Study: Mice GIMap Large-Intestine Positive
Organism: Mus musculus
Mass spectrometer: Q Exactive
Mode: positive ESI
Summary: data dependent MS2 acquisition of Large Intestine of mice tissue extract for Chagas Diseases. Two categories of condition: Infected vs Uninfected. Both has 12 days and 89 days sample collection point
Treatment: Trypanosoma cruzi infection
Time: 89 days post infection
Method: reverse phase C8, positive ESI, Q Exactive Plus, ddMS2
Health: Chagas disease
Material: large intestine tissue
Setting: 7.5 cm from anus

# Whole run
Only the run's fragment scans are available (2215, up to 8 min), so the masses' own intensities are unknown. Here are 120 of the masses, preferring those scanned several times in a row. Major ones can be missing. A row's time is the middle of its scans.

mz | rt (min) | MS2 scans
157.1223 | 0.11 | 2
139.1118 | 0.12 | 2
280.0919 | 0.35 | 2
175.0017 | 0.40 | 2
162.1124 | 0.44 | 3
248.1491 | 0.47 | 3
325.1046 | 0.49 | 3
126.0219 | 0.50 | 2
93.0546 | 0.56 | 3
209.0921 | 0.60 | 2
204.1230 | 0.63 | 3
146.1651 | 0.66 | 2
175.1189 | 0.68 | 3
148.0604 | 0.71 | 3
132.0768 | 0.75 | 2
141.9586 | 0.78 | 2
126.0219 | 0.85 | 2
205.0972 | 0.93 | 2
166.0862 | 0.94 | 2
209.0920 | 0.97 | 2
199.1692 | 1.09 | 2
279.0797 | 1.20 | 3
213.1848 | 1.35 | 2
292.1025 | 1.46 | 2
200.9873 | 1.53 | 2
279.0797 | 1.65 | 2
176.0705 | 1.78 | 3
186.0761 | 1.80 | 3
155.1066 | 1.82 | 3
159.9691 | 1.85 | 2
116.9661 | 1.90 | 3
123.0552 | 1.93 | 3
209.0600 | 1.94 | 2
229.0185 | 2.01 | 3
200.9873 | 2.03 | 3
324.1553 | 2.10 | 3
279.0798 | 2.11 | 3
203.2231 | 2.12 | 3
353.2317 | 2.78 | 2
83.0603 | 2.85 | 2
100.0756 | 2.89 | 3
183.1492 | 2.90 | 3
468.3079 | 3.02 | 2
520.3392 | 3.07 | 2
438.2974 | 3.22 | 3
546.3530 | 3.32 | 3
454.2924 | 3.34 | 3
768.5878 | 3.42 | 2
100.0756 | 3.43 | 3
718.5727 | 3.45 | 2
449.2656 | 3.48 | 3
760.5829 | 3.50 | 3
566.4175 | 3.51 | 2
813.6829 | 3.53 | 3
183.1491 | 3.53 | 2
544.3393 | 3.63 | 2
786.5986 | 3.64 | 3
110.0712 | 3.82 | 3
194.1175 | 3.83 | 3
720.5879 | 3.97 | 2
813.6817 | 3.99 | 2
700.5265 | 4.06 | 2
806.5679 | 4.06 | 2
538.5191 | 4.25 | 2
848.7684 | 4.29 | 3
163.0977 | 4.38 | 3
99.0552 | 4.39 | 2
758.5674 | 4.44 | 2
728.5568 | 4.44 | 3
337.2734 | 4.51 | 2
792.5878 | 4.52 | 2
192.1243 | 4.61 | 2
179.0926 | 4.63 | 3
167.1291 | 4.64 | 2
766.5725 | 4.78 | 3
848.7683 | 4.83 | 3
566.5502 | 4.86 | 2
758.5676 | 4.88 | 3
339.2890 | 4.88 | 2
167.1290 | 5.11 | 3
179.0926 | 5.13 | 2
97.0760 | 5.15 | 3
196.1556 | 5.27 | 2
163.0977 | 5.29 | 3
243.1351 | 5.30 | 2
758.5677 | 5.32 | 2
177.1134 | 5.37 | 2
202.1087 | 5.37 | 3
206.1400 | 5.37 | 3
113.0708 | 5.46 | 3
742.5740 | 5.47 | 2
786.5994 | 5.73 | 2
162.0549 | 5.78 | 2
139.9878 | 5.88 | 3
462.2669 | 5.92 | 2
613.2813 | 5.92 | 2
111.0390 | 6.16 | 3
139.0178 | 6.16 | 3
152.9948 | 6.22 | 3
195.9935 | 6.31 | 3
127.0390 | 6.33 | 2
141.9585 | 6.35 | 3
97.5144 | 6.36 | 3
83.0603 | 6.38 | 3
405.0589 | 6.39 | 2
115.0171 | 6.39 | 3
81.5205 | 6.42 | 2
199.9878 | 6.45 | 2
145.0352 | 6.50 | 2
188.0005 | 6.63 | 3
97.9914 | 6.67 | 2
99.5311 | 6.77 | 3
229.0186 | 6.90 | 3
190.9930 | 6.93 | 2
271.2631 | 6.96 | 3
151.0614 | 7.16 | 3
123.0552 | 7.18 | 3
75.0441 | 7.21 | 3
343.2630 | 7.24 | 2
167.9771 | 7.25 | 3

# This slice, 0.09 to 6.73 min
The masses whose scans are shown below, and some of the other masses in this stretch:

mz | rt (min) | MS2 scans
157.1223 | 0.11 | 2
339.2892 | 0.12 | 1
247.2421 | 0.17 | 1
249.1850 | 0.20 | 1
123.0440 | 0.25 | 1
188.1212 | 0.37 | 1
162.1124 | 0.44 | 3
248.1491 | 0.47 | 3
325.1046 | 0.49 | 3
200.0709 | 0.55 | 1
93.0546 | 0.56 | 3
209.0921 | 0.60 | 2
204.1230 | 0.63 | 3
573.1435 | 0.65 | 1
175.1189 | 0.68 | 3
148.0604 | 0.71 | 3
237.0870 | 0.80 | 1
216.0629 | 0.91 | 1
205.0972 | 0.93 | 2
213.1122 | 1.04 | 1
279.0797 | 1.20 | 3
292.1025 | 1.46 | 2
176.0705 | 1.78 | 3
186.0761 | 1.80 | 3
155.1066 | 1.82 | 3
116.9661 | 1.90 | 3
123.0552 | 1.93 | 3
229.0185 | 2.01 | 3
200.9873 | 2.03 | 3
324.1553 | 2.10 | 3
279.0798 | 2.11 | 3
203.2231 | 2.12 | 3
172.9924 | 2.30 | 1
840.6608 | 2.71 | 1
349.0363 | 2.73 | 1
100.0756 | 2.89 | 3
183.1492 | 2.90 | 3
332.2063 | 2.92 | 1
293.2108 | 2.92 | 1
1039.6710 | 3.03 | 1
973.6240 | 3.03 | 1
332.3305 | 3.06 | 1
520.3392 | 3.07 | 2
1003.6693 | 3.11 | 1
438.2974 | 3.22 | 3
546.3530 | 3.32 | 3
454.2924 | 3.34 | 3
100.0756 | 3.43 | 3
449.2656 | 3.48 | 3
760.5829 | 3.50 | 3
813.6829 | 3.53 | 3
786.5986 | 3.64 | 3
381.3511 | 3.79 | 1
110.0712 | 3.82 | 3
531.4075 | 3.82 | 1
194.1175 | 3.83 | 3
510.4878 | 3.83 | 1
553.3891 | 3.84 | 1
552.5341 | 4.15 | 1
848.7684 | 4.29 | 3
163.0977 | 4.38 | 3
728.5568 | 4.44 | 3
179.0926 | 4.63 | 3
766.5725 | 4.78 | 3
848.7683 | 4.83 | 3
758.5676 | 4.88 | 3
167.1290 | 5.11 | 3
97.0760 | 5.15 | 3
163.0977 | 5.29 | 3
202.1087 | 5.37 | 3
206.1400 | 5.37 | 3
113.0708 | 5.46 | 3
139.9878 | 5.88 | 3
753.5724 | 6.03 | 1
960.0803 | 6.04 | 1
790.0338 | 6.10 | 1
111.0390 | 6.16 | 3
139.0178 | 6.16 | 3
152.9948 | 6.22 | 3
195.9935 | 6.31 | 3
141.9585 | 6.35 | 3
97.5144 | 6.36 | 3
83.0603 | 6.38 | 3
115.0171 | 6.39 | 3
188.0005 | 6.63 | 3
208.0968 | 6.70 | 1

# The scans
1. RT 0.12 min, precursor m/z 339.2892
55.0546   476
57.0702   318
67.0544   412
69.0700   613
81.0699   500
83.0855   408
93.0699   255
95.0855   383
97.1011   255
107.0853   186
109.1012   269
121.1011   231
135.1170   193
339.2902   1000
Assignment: C21H39O3+; most likely C21H40O4 as [M+H-H2O]+. No structure assigned. Estimated probability 0.96. Likely class: Glycerolipids.
Fragment ions: 339.2902 = C21H39O3+ (precursor); 135.1170 = C10H15+; 121.1011 = C9H13+; 109.1012 = C8H13+; 107.0853 = C8H11+; 97.1011 = C7H13+; 95.0855 = C7H11+; 93.0699 = C7H9+; 83.0855 = C6H11+; 81.0699 = C6H9+; 69.0700 = C5H9+; 67.0544 = C5H7+; 57.0702 = C4H9+; 55.0546 = C4H7+

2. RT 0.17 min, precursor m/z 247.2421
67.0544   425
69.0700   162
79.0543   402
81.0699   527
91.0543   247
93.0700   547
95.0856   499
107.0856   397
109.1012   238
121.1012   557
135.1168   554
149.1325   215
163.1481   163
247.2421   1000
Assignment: The ion is best explained as C18H31+.
Fragment ions: 247.2421 = C18H31+ (precursor); 163.1481 = C12H19+ (C6H12 lost); 149.1325 = C11H17+ (C7H14 lost); 135.1168 = C10H15+; 121.1012 = C9H13+; 109.1012 = C8H13+; 107.0856 = C8H11+; 95.0856 = C7H11+; 93.0700 = C7H9+; 91.0543 = C7H7+; 81.0699 = C6H9+; 79.0543 = C6H7+; 69.0700 = C5H9+; 67.0544 = C5H7+

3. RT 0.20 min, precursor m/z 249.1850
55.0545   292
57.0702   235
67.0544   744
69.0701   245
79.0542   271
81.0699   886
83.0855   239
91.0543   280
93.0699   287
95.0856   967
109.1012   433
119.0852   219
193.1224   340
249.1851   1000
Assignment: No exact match. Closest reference: b-Caryophyllene oxide, C=C1CCC2OC2(C)CCC2C1CC2(C)C ([M+H]+ 221.1900), shifted by +27.9949 (+CO). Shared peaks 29, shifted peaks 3. Ion C16H25O2+, neutral C16H24O2. The link is tentative.
Fragment ions: 249.1851 = C16H25O2+ (precursor); 193.1224 = C12H17O2+ (C4H8 lost); 119.0852 = C9H11+; 109.1012 = C8H13+; 95.0856 = C7H11+; 93.0699 = C7H9+; 91.0543 = C7H7+; 83.0855 = C6H11+; 81.0699 = C6H9+; 79.0542 = C6H7+; 69.0701 = C5H9+; 67.0544 = C5H7+; 57.0702 = C4H9+; 55.0545 = C4H7+

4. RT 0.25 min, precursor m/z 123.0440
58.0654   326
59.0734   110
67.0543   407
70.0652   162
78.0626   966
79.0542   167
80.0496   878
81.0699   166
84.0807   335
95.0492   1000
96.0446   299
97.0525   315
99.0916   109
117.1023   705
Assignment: Precursor loses CO to 95.0492, CO2 to 79.0542. Small ions: 95.0492 C6H7O+, 79.0542 C6H7+, 67.0543 C5H7+, 58.0654 C3H8N+.

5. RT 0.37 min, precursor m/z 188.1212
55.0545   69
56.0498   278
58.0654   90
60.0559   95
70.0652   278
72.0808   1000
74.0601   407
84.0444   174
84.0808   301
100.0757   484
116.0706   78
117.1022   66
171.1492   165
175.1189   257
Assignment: Small ions: 84.0808 C5H10N+, 72.0808 C4H10N+, 70.0652 C4H8N+, 58.0654 C3H8N+, 56.0498 C3H6N+, 55.0545 C4H7+. Commonly read as 84.0808 (lysine or pipecolate immonium), 70.0652 (proline immonium), though other structures fit.

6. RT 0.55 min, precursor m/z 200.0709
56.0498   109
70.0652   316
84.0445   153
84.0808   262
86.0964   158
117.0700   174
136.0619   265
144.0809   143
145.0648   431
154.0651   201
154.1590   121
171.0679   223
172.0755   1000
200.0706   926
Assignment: Composition C12H10NO2+; not identified further. Estimated probability 0.95.
Fragment ions: 200.0706 = C12H10NO2+ (precursor); 172.0755 = C11H10NO+ (CO lost); 171.0679 = C11H9NO+•; 154.0651 = C11H8N+ (CH2O2 lost); 145.0648 = C10H9O+ (C2HNO lost); 144.0809 = C10H10N+ (C2O2 lost); 117.0700 = C9H9+ (C3HNO2 lost); 84.0445 = C4H6NO+

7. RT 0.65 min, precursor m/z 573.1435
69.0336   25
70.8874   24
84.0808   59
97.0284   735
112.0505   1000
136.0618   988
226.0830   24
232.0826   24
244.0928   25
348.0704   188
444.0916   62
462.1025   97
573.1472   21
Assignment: [M+H]+ of C19H25N8O11P; a weak lead is Nc1ccn(C2OC(CO)C(O)C2OP(=O)(O)OCC2OC(n3cnc4c(N)ncnc43)C(O)C2O)c(=O)n1 or something close to it. Estimated probability 0.53. Likely class: Pyrimidine nucleotides.
Fragment ions: 573.1472 = C19H26N8O11P+ (precursor); 462.1025 = C15H21N5O10P+; 444.0916 = C15H19N5O9P+; 136.0618 = C5H6N5+; 112.0505 = C4H6N3O+; 97.0284 = C5H5O2+; 84.0808 = C5H10N+

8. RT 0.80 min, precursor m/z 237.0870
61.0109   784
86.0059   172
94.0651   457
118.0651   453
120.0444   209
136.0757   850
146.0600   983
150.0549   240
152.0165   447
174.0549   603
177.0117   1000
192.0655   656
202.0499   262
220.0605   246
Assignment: Tentatively Formylkynurenine, NC(CC(=O)c1ccccc1NC=O)C(=O)O (C11H12N2O4, [M+H]+). Estimated probability 0.69.
Fragment ions: 220.0605 = C11H10NO4+ (NH3 lost); 202.0499 = C11H8NO3+ (H2O + NH3 lost); 192.0655 = C10H10NO3+ (CH3NO lost); 174.0549 = C10H8NO2+ (CH5NO2 lost); 150.0549 = C8H8NO2+ (C3H5NO2 lost); 146.0600 = C9H8NO+ (C2H5NO3 lost); 136.0757 = C8H10NO+; 120.0444 = C7H6NO+; 118.0651 = C8H8N+; 94.0651 = C6H8N+
Structure candidates for C11H12N2O4 [M+H]+, most likely first: Formylkynurenine, NC(CC(=O)c1ccccc1NC=O)C(=O)O (69%); 4-(2-aminophenyl)-2-formamido-4-oxobutanoic acid, Nc1ccccc1C(=O)CC(NC=O)C(=O)O (16%); something else (15%)

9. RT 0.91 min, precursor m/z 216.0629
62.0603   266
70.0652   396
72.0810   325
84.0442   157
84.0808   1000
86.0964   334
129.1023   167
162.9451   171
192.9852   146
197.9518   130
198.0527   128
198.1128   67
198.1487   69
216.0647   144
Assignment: Ion formula probably C10H11NNaO3+. Another ion of the same compound would help confirm this.

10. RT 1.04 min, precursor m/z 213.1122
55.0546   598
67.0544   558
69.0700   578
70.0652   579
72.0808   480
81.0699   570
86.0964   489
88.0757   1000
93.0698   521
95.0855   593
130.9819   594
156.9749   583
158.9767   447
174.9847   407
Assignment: Precursor loses C5H8O4 to 81.0699, C6H10O4 to 67.0544. Small ions: 95.0855 C7H11+, 93.0698 C7H9+, 88.0757 C4H10NO+, 81.0699 C6H9+, 72.0808 C4H10N+, 70.0652 C4H8N+, 69.0700 C5H9+, 67.0544 C5H7+, 55.0546 C4H7+. Commonly read as 70.0652 (proline immonium), though other structures fit.

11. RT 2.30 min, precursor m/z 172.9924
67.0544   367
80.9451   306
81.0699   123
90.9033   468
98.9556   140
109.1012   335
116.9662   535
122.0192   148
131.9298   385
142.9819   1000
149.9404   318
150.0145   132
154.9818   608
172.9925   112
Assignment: Precursor loses H2O to 154.9818, CH2O to 142.9819.

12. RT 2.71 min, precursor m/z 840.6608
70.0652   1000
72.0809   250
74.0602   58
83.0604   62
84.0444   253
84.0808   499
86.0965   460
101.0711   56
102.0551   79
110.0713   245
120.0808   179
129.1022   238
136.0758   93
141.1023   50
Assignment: Small ions: 136.0758 C8H10NO+, 129.1022 C6H13N2O+, 120.0808 C8H10N+, 110.0713 C5H8N3+, 102.0551 C4H8NO2+, 101.0711 C4H9N2O+, 86.0965 C5H12N+, 84.0808 C5H10N+, 84.0444 C4H6NO+, 83.0604 C4H7N2+, 74.0602 C3H8NO+, 72.0809 C4H10N+, 70.0652 C4H8N+. Commonly read as 120.0808 (phenylalanine immonium), 110.0713 (histidine immonium), 86.0965 (leucine or isoleucine immonium), though other structures fit.

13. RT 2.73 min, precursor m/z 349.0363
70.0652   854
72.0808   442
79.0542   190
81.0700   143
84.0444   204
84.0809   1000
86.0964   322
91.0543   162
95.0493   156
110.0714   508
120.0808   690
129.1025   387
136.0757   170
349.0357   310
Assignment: Formula candidates: C10H14N4O6PS+, score 0.23. Small ions: 136.0757 C8H10NO+, 129.1025 C6H13N2O+, 120.0808 C8H10N+, 110.0714 C5H8N3+, 95.0493 C6H7O+, 91.0543 C7H7+, 86.0964 C5H12N+, 84.0809 C5H10N+, 84.0444 C4H6NO+, 81.0700 C6H9+, 79.0542 C6H7+, 72.0808 C4H10N+, 70.0652 C4H8N+. Commonly read as 136.0757 (tyrosine immonium), 120.0808 (phenylalanine immonium), 110.0714 (histidine immonium), though other structures fit.

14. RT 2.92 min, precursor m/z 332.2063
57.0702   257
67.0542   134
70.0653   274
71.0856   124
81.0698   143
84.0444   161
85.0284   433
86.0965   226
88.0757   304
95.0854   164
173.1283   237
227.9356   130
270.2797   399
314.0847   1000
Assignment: acylcarnitine; CAR 9:1;O2; C16H29NO6; [M+H]+.
Fragment ions: 95.0854 = C7H11+; 88.0757 = C4H10NO+; 86.0965 = C5H12N+; 85.0284 = C4H5O2+; 84.0444 = C4H6NO+; 81.0698 = C6H9+; 71.0856 = C5H11+; 70.0653 = C4H8N+; 67.0542 = C5H7+; 57.0702 = C4H9+

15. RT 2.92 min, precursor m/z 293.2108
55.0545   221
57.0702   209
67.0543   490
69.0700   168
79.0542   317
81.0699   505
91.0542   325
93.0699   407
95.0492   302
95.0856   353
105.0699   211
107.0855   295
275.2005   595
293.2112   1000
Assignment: [M+H-H2O]+ of FA 18:3;O2, C18H30O4; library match, given at the level the spectrum supports.
Fragment ions: 293.2112 = C18H29O3+ (precursor); 275.2005 = C18H27O2+ (H2O lost); 107.0855 = C8H11+; 105.0699 = C8H9+; 95.0856 = C7H11+; 95.0492 = C6H7O+; 93.0699 = C7H9+; 91.0542 = C7H7+; 81.0699 = C6H9+; 79.0542 = C6H7+; 69.0700 = C5H9+; 67.0543 = C5H7+; 57.0702 = C4H9+; 55.0545 = C4H7+

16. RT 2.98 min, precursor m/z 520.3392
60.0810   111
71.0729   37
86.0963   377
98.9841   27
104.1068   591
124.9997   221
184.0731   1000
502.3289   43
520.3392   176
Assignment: Level 3: LPC 18:2 | C26H50NO7P | [M+H]+.
Fragment ions: 520.3392 = C26H51NO7P+ (precursor); 502.3289 = C26H49NO6P+ (H2O lost); 184.0731 = C5H15NO4P+; 124.9997 = C2H6O4P+; 104.1068 = C5H14NO+; 86.0963 = C5H12N+; 60.0810 = C3H10N+

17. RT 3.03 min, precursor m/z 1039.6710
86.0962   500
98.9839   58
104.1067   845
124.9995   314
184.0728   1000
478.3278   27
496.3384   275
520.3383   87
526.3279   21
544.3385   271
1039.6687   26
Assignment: Appears at about the same time as scan 16, and together they fit one molecule, C26H50NO7P, as [M+H]+ there and [2M+H]+ here. The ion is then C52H101N2O14P2+.
Fragment ions: 1039.6687 = C52H101N2O14P2+ (precursor); 184.0728 = C5H15NO4P+; 124.9995 = C2H6O4P+; 104.1067 = C5H14NO+; 98.9839 = H4O4P+; 86.0962 = C5H12N+

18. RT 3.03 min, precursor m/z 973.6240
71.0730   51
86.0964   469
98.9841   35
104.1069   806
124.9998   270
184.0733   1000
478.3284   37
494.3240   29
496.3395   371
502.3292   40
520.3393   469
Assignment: Small ions: 104.1069 C5H14NO+, 86.0964 C5H12N+. Commonly read as 104.1069 (choline), though other structures fit.

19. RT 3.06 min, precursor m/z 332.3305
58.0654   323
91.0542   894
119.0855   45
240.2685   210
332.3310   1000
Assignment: [M]+ of C23H42N: Benzyl-dimethyl-tetradecylammonium, CCCCCCCCCCCCCC[N+](C)(C)Cc1ccccc1, or an isomer much like it. Estimated probability 0.96.
Fragment ions: 332.3310 = C23H42N+ (precursor); 240.2685 = C16H34N+ (C7H8 lost); 119.0855 = C9H11+; 91.0542 = C7H7+; 58.0654 = C3H8N+

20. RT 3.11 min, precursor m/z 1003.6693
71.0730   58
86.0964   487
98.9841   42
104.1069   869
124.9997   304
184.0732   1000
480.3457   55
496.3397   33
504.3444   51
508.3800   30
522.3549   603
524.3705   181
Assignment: Small ions: 104.1069 C5H14NO+, 86.0964 C5H12N+. Commonly read as 104.1069 (choline), though other structures fit.

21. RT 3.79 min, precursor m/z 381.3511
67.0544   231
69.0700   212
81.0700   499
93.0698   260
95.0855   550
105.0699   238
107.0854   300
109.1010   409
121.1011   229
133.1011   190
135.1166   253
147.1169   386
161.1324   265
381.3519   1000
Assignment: Composition C28H45+; not identified further. Estimated probability 0.99.
Fragment ions: 381.3519 = C28H45+ (precursor); 161.1324 = C12H17+; 147.1169 = C11H15+; 135.1166 = C10H15+; 133.1011 = C10H13+; 121.1011 = C9H13+; 109.1010 = C8H13+; 107.0854 = C8H11+; 105.0699 = C8H9+; 95.0855 = C7H11+; 93.0698 = C7H9+; 81.0700 = C6H9+; 69.0700 = C5H9+; 67.0544 = C5H7+

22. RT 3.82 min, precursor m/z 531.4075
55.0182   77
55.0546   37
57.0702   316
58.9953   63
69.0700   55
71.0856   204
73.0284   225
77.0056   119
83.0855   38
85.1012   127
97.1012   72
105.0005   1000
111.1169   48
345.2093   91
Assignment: [M+H]+ of C30H58O5S; probably CCCCCCCCCCCCOC(=O)CCSCCC(=O)OCCCCCCC(O)CCCCC or a near isomer. Estimated probability 0.87.
Fragment ions: 345.2093 = C18H33O4S+; 111.1169 = C8H15+; 105.0005 = C3H5O2S+; 97.1012 = C7H13+; 85.1012 = C6H13+; 77.0056 = C2H5OS+; 73.0284 = C3H5O2+; 71.0856 = C5H11+; 69.0700 = C5H9+; 58.9953 = C2H3S+; 57.0702 = C4H9+; 55.0182 = C3H3O+

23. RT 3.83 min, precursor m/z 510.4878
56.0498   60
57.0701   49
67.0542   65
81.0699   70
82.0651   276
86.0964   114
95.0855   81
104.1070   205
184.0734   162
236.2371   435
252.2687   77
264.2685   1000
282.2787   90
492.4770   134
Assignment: Cer 32:1;O2, C32H63NO3, [M+H]+; ceramide by its class-specific fragments.
Fragment ions: 492.4770 = C32H62NO2+ (H2O lost); 282.2787 = C18H36NO+; 264.2685 = C18H34N+; 252.2687 = C17H34N+; 236.2371 = C16H30N+; 95.0855 = C7H11+; 82.0651 = C5H8N+; 81.0699 = C6H9+; 67.0542 = C5H7+; 57.0701 = C4H9+; 56.0498 = C3H6N+

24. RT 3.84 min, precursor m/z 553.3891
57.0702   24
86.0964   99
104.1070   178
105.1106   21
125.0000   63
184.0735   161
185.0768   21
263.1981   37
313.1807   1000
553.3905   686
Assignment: Appears at about the same time as scan 22, and the two masses fit one molecule, C30H58O5S, as [M+H]+ there and [M+Na]+ here. [M+Na]+ of C30H58O5S; probably CCCCCCCCCCCCOC(=O)CCSCCC(=O)OCCCCCCC(O)CCCCC or a near isomer. Another ion of the same compound would help confirm this. Estimated probability 0.81.
Fragment ions: 553.3905 = C30H58NaO5S+ (precursor); 313.1807 = C15H30NaO3S+

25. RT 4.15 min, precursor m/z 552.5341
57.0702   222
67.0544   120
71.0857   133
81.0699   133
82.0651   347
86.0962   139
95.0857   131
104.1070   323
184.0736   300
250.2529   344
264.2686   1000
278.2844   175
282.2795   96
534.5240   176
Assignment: [M+H]+ of Cer 35:1;O2, C35H69NO3 (rule-based lipid annotation). Sum composition; the individual chains are not resolved.
Fragment ions: 534.5240 = C35H68NO2+ (H2O lost); 282.2795 = C18H36NO+; 278.2844 = C19H36N+; 264.2686 = C18H34N+; 250.2529 = C17H32N+; 95.0857 = C7H11+; 82.0651 = C5H8N+; 81.0699 = C6H9+; 71.0857 = C5H11+; 67.0544 = C5H7+; 57.0702 = C4H9+

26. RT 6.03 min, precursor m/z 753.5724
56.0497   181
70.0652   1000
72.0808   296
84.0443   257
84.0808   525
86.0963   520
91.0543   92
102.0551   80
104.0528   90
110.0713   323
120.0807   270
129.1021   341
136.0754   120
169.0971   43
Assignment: Formula candidates: C41H77N4O8+, score 0.64. If C41H77N4O8+: fragments: 169.0971 C8H13N2O2+, 136.0754 C8H10NO+, 129.1021 C6H13N2O+, 120.0807 C8H10N+, 110.0713 C5H8N3+, 102.0551 C4H8NO2+, 91.0543 C7H7+, 86.0963 C5H12N+, 84.0808 C5H10N+, 84.0443 C4H6NO+, 72.0808 C4H10N+, 70.0652 C4H8N+, 56.0497 C3H6N+.

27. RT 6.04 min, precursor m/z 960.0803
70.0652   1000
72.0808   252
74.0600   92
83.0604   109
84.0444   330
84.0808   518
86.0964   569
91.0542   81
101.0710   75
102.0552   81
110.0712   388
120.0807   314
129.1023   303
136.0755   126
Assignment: Small ions: 136.0755 C8H10NO+, 129.1023 C6H13N2O+, 120.0807 C8H10N+, 110.0712 C5H8N3+, 102.0552 C4H8NO2+, 101.0710 C4H9N2O+, 91.0542 C7H7+, 86.0964 C5H12N+, 84.0808 C5H10N+, 84.0444 C4H6NO+, 83.0604 C4H7N2+, 74.0600 C3H8NO+, 72.0808 C4H10N+, 70.0652 C4H8N+. Commonly read as 120.0807 (phenylalanine immonium), 110.0712 (histidine immonium), 86.0964 (leucine or isoleucine immonium), though other structures fit.

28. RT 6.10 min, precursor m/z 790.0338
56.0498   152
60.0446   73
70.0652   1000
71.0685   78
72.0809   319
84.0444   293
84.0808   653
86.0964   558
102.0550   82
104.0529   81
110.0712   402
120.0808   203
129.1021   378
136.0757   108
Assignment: Small ions: 136.0757 C8H10NO+, 129.1021 C6H13N2O+, 120.0808 C8H10N+, 110.0712 C5H8N3+, 102.0550 C4H8NO2+, 86.0964 C5H12N+, 84.0808 C5H10N+, 84.0444 C4H6NO+, 72.0809 C4H10N+, 70.0652 C4H8N+, 60.0446 C2H6NO+, 56.0498 C3H6N+. Commonly read as 120.0808 (phenylalanine immonium), 110.0712 (histidine immonium), 86.0964 (leucine or isoleucine immonium), though other structures fit.

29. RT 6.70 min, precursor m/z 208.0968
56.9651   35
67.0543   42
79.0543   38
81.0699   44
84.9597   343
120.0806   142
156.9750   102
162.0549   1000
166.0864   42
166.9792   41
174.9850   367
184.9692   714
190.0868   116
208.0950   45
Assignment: C11H14NO3+; most likely C11H13NO3 as [M+H]+. No structure assigned. Some main peaks are unassigned, so the spectrum may be mixed.

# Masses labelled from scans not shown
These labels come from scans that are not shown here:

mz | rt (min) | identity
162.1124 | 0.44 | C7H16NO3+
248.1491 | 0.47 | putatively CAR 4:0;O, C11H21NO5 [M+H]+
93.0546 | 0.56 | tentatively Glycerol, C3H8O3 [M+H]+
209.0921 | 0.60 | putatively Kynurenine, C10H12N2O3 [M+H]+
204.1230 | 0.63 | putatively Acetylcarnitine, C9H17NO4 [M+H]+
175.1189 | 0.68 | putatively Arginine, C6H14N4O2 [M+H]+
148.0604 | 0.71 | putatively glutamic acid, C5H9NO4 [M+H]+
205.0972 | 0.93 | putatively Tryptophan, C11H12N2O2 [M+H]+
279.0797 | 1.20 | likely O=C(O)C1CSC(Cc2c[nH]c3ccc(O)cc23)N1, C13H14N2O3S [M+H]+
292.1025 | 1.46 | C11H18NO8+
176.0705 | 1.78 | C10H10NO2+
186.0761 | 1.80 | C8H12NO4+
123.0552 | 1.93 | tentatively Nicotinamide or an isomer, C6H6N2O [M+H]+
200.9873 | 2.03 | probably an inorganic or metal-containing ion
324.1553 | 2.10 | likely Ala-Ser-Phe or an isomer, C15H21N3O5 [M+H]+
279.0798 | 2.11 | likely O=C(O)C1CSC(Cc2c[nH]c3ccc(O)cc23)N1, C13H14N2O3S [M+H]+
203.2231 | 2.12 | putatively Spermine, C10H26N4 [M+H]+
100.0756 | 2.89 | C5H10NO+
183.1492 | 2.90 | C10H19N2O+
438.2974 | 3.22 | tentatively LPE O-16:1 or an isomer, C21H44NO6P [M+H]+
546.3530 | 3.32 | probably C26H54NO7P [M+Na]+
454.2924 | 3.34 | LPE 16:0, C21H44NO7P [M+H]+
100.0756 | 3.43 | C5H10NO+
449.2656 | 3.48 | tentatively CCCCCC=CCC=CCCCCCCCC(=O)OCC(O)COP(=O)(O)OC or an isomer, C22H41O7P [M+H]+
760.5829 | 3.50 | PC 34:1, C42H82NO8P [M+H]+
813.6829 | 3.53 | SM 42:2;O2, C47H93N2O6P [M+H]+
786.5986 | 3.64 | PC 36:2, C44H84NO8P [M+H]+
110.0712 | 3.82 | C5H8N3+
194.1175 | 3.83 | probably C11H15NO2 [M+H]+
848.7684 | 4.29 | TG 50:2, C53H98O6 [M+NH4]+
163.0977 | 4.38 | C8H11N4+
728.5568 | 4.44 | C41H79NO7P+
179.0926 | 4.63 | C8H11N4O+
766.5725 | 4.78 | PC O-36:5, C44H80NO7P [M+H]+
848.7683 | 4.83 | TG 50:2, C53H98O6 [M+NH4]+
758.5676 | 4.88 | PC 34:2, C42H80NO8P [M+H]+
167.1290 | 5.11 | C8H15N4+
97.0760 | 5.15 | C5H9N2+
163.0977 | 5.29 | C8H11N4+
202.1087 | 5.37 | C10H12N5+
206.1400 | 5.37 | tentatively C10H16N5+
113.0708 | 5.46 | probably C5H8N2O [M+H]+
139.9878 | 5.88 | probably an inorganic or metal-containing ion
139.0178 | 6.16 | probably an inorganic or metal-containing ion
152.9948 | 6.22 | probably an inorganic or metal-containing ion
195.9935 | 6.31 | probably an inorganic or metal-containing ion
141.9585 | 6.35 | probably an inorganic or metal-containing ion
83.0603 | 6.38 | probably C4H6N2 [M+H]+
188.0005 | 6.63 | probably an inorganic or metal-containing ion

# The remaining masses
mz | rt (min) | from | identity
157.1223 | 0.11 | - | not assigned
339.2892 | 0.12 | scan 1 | probably C21H40O4 [M+H-H2O]+
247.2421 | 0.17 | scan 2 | C18H31+
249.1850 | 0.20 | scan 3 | probably C16H24O2 [M+H]+
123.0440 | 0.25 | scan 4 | not assigned
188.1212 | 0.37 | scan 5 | not assigned
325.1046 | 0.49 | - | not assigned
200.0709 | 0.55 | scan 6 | C12H10NO2+
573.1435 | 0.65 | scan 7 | tentatively Nc1ccn(C2OC(CO)C(O)C2OP(=O)(O)OCC2OC(n3cnc4c(N)ncnc43)C(O)C2O)c(=O)n1 or an isomer, C19H25N8O11P [M+H]+
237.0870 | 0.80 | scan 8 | tentatively Formylkynurenine, C11H12N2O4 [M+H]+
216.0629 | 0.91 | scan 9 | tentatively C10H11NNaO3+
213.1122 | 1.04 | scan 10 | not assigned
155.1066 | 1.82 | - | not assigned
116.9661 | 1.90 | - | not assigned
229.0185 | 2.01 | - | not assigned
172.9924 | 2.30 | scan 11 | not assigned
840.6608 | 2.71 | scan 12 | not assigned
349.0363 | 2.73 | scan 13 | not assigned
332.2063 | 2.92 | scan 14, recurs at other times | CAR 9:1;O2, C16H29NO6 [M+H]+ (perhaps background, or a peak's tail)
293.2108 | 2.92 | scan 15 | putatively FA 18:3;O2, C18H30O4 [M+H-H2O]+
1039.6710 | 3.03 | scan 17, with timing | probably [2M+H]+ of the molecule that gives 520.3392 (LPC 18:2)
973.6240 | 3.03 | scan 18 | not assigned
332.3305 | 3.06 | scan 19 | Benzyl-dimethyl-tetradecylammonium or an isomer, C23H42N [M]+, usually a lab contaminant
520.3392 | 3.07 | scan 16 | LPC 18:2, C26H50NO7P [M+H]+
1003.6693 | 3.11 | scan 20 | not assigned
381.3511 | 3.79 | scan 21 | C28H45+
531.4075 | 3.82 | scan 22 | likely CCCCCCCCCCCCOC(=O)CCSCCC(=O)OCCCCCCC(O)CCCCC or an isomer, C30H58O5S [M+H]+, usually a lab contaminant
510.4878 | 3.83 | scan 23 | Cer 32:1;O2, C32H63NO3 [M+H]+
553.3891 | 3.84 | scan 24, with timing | probably [M+Na]+ of the molecule that gives 531.4075 (likely CCCCCCCCCCCCOC(=O)CCSCCC(=O)OCCCCCCC(O)CCCCC or an isomer), usually a lab contaminant
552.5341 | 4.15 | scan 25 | Cer 35:1;O2, C35H69NO3 [M+H]+
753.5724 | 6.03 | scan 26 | not assigned
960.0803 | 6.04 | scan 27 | not assigned
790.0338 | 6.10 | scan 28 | not assigned
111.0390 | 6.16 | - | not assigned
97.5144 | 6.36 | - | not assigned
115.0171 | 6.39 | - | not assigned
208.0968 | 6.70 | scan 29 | probably C11H13NO3 [M+H]+ (the spectrum may be mixed)

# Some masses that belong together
- At 3.07 min, 2 masses probably come from one molecule, LPC 18:2 (C26H50NO7P): 520.3392 [M+H]+ and 1039.6710 [2M+H]+.
- At 3.82 min, 2 masses probably come from one molecule, likely CCCCCCCCCCCCOC(=O)CCSCCC(=O)OCCCCCCC(O)CCCCC or an isomer (C30H58O5S), usually a lab contaminant: 531.4075 [M+H]+ and 553.3891 [M+Na]+.